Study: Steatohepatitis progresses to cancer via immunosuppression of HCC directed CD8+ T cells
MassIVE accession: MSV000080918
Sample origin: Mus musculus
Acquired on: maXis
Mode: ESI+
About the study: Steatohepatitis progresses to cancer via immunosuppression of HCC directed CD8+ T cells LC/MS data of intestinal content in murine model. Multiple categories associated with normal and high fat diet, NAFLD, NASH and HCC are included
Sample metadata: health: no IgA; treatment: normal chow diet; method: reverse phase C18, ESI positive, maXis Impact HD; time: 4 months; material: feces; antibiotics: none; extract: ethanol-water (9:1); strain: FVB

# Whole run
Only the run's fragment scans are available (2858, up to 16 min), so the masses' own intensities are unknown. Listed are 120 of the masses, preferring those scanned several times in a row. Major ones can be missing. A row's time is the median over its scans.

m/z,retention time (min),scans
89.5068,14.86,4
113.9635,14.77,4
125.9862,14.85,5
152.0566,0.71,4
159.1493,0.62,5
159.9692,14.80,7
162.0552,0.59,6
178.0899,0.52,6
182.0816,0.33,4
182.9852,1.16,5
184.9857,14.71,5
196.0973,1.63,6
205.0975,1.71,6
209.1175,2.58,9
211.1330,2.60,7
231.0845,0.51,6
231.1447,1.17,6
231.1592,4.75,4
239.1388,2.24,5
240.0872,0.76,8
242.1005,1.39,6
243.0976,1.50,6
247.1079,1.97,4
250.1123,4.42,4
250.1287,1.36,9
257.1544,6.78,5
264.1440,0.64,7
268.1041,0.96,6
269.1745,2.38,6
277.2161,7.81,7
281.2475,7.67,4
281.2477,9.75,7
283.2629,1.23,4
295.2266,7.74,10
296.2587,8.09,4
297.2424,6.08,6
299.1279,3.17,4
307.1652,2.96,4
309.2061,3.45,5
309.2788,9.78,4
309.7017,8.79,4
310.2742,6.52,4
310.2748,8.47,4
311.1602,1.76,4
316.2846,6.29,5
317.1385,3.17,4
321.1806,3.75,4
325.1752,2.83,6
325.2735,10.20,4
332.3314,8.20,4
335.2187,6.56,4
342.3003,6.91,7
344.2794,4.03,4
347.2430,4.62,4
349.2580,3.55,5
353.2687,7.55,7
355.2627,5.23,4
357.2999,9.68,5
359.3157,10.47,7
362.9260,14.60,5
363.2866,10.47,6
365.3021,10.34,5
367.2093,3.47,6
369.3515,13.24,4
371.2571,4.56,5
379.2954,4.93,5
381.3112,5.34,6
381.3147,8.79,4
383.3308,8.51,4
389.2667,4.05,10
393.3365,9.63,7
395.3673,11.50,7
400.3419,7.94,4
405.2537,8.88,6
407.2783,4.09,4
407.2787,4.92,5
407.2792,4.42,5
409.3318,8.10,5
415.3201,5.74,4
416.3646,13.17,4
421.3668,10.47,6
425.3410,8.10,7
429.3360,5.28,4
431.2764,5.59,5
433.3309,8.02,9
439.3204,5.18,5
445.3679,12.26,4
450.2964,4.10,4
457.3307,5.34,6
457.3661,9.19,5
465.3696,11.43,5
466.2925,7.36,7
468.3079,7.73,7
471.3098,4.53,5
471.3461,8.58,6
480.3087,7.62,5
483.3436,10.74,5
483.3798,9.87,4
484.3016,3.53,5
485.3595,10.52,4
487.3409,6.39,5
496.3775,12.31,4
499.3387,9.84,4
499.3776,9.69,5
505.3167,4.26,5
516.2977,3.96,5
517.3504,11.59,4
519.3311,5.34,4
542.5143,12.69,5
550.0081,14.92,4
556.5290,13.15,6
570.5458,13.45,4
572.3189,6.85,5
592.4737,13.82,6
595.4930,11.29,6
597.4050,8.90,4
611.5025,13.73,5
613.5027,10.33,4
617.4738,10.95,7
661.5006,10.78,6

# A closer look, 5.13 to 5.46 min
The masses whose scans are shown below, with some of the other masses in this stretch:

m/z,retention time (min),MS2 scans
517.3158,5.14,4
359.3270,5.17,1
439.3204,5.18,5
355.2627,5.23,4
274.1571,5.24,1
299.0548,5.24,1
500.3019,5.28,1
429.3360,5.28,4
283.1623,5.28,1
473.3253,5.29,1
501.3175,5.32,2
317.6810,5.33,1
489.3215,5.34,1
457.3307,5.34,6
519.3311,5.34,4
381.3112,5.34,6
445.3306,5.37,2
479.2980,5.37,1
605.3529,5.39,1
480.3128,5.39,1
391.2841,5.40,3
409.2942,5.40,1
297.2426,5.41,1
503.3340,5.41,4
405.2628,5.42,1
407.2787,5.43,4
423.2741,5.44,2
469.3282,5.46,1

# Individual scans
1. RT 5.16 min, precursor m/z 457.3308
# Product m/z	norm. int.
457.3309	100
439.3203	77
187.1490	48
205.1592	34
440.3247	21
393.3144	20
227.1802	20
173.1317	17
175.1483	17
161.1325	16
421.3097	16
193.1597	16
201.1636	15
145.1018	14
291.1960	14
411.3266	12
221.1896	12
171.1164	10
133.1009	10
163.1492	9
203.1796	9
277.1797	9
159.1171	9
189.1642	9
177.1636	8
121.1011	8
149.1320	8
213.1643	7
Assigned ions: 439.3203 C29H43O3+, 205.1592 C14H21O+, 187.1490 C14H19+. Likely formula C29H44O4 ([M+H]+, ion C29H45O4+). Estimated probability 0.82.

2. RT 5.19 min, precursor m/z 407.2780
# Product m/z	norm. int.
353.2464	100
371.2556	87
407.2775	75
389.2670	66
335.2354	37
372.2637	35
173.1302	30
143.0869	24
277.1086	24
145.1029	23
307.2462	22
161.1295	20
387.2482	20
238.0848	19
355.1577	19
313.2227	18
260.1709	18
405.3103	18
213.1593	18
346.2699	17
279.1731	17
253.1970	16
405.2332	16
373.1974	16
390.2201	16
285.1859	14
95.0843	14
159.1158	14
Assigned product ions: 389.2670 C24H37O4+, 353.2464 C24H33O2+, 159.1158 C12H15+. Likely formula C24H38O5 ([M+H]+, ion C24H39O5+).

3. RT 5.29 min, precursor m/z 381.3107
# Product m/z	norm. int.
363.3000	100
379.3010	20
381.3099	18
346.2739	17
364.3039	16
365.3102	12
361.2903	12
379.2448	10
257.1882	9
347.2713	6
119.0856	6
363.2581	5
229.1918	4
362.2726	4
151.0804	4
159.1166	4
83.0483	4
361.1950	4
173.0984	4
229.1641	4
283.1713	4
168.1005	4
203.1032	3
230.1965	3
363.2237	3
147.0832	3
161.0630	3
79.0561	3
Ion formula C22H41N2O3+; adduct and structure open. Estimated probability 0.94.

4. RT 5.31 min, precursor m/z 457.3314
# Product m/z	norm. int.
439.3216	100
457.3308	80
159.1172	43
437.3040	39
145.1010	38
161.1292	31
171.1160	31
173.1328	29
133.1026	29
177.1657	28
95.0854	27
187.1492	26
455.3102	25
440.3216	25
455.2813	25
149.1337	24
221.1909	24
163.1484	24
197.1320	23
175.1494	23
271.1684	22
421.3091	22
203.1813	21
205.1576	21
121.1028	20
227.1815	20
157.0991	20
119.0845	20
Fragments: 439.3216 C29H43O3+, 171.1160 C13H15+, 159.1172 C12H15+, 145.1010 C11H13+. Ion formula C29H45O4+; adduct and structure open.

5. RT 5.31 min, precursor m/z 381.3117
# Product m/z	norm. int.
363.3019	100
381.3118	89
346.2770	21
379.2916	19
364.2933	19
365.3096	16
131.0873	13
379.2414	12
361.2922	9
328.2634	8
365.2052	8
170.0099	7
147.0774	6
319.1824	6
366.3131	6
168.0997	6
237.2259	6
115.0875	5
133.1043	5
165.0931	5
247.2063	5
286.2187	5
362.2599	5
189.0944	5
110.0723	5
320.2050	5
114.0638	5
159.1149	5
Ion formula C22H41N2O3+; adduct and structure open. A better scan would help confirm this. Estimated probability 0.90.

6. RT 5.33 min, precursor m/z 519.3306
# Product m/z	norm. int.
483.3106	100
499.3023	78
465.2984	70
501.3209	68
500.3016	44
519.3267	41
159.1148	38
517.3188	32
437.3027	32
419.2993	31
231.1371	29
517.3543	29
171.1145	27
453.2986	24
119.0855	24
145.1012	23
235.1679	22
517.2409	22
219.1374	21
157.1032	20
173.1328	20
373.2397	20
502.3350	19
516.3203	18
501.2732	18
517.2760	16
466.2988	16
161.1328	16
Ion formula C30H47O7+; adduct and structure open.

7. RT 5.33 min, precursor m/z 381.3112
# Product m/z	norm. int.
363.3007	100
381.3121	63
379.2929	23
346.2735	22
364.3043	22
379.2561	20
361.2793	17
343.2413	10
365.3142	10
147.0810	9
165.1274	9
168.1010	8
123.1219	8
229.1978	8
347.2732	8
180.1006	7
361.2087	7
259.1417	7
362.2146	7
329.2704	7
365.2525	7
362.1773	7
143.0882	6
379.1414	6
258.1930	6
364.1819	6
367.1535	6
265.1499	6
Ion formula C22H41N2O3+; adduct and structure open. Estimated probability 0.92.

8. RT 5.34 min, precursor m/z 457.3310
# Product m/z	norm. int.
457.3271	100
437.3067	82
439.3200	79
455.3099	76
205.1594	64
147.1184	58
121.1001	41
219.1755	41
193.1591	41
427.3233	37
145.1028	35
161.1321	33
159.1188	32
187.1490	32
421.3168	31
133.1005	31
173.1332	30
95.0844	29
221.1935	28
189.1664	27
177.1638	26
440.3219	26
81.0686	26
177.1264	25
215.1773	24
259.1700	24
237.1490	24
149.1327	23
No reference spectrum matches. Formula: undetermined. Precursor loses H2O to 439.3200. By mass alone: 173.1332 C13H17+, 161.1321 C12H17+, 149.1327 C11H17+, 133.1005 C10H13+.

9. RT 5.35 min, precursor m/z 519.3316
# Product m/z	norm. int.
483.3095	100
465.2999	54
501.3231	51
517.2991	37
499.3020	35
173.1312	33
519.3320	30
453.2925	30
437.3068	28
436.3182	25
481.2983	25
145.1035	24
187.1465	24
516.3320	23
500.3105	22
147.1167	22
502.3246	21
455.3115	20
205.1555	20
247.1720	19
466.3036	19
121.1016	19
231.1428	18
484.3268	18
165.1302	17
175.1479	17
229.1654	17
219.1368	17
Assigned ions: 501.3231 C30H45O6+, 483.3095 C30H43O5+, 465.2999 C30H41O4+, 437.3068 C29H41O3+. Ion formula C30H47O7+; adduct and structure open.

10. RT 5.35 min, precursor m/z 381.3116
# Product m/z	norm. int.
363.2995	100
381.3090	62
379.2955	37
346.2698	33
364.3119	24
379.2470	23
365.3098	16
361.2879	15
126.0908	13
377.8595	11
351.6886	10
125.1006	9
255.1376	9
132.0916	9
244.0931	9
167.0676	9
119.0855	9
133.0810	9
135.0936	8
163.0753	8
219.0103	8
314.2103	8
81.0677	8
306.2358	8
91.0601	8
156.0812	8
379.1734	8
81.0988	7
Peaks explained: 363.2995 C22H39N2O2+, 163.0753 C10H11O2+, 156.0812 C11H10N+, 126.0908 C7H12NO+, 119.0855 C9H11+. Ion formula probably C22H41N2O3+.

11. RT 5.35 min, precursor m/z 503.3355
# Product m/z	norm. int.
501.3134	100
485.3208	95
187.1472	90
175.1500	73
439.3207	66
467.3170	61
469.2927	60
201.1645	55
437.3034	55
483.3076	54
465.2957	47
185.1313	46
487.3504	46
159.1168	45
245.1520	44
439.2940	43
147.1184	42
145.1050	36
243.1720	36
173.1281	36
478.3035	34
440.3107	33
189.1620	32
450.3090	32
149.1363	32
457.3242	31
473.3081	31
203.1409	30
Ion formula probably C30H47O6+.

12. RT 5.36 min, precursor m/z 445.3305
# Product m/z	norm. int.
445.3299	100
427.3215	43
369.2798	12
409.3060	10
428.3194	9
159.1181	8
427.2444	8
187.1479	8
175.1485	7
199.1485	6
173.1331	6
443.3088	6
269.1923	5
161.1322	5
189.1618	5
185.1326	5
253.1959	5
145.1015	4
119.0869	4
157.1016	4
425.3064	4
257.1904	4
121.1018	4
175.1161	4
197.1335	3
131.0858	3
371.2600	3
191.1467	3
Ion formula C28H45O4+; adduct and structure open. Estimated probability 0.99.

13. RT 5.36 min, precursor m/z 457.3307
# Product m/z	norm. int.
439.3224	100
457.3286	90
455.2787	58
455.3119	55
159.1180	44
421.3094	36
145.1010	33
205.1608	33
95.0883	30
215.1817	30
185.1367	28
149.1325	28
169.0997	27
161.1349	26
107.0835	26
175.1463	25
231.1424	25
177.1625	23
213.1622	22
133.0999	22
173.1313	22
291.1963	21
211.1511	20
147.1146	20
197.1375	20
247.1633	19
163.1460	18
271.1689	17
Ion formula C29H45O4+; adduct and structure open.

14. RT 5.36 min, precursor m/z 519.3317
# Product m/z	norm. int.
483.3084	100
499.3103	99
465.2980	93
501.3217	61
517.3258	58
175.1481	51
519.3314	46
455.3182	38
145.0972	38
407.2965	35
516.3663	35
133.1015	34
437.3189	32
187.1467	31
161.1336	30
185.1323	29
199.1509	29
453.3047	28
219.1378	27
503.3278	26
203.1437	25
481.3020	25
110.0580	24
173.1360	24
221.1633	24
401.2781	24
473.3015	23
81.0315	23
Ion formula C30H47O7+; adduct and structure open.

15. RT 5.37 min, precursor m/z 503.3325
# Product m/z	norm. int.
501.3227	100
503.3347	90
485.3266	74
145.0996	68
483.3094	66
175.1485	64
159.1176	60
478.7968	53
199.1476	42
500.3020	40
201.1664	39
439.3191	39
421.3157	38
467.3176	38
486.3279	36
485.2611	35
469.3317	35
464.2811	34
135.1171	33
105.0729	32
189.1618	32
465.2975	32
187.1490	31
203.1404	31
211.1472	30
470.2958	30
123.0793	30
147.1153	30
Ion formula probably C28H48NaO6+. A better scan would help confirm this.

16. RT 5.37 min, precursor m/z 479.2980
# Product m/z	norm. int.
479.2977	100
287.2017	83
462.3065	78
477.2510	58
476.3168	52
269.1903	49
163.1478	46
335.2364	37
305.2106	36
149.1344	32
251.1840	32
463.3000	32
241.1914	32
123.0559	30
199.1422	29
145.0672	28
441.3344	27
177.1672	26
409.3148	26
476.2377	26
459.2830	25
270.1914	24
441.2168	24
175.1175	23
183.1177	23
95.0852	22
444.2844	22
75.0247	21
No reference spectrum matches. Formula: undetermined. By mass alone: 163.1478 C12H19+, 123.0559 C6H7N2O+, 95.0852 C7H11+.

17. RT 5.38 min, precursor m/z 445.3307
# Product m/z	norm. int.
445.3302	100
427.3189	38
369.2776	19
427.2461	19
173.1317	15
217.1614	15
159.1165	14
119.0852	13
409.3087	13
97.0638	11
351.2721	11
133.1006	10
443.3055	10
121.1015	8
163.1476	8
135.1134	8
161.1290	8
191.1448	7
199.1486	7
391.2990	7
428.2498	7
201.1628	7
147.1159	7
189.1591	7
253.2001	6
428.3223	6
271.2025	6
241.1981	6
Ion formula C28H45O4+; adduct and structure open. Estimated probability 0.99.

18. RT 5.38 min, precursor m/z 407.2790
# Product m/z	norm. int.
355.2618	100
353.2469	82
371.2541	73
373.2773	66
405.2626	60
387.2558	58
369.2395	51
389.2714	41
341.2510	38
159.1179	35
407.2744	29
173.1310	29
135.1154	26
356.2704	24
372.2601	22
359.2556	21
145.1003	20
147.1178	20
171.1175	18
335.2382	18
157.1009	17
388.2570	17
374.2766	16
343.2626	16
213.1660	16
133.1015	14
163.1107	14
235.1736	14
Likely formula C24H38O5 ([M+H]+, ion C24H39O5+).

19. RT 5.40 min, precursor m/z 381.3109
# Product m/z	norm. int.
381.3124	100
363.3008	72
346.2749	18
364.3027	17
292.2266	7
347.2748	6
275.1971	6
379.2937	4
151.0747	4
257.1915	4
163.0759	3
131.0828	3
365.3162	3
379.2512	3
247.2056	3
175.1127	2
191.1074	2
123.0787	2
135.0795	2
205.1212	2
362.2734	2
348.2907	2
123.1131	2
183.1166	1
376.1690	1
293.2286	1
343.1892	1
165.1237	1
Assigned ions: 363.3008 C22H39N2O2+, 346.2749 C22H36NO2+, 292.2266 C18H30NO2+, 151.0747 C9H11O2+. Ion formula probably C22H41N2O3+. Estimated probability 0.82.

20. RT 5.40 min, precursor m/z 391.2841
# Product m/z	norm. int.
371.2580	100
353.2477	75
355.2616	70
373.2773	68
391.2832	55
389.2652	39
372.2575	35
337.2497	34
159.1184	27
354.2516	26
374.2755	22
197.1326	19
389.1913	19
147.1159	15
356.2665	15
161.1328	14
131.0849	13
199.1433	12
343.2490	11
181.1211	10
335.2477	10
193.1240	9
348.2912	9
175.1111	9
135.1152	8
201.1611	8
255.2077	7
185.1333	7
Ion formula C24H39O4+; adduct and structure open. A better scan would help confirm this.

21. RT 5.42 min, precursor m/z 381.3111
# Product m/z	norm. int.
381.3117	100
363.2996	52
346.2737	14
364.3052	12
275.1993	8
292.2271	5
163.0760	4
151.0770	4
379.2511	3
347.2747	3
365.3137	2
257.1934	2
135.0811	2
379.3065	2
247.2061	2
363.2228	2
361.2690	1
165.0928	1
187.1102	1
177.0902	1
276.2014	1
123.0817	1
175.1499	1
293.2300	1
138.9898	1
Ion formula probably C22H41N2O3+. Estimated probability 0.82.

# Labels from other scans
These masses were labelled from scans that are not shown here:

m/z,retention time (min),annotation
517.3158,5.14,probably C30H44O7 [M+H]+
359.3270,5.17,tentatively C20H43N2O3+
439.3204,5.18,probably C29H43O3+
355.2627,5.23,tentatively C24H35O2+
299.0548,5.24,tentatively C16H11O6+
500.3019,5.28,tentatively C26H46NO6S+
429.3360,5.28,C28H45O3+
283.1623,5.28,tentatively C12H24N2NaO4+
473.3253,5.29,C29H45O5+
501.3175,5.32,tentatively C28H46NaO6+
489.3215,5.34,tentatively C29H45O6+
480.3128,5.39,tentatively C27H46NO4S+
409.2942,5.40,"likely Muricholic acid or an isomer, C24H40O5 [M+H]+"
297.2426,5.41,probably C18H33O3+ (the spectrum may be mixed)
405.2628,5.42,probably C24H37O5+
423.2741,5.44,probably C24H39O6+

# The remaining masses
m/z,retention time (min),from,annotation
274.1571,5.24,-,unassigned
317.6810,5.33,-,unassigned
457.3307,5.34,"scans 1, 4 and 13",probably C29H44O4 [M+H]+
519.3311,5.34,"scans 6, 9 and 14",probably C30H47O7+
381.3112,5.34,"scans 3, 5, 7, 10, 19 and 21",C22H41N2O3+
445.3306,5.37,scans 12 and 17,C28H45O4+
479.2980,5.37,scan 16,unassigned
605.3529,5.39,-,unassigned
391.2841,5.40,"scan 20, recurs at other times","probably C24H39O4+ (perhaps background, or a peak's tail)"
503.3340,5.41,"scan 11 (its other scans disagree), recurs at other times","tentatively C30H47O6+ (perhaps background, or a peak's tail)"
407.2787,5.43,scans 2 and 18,probably C24H38O5 [M+H]+
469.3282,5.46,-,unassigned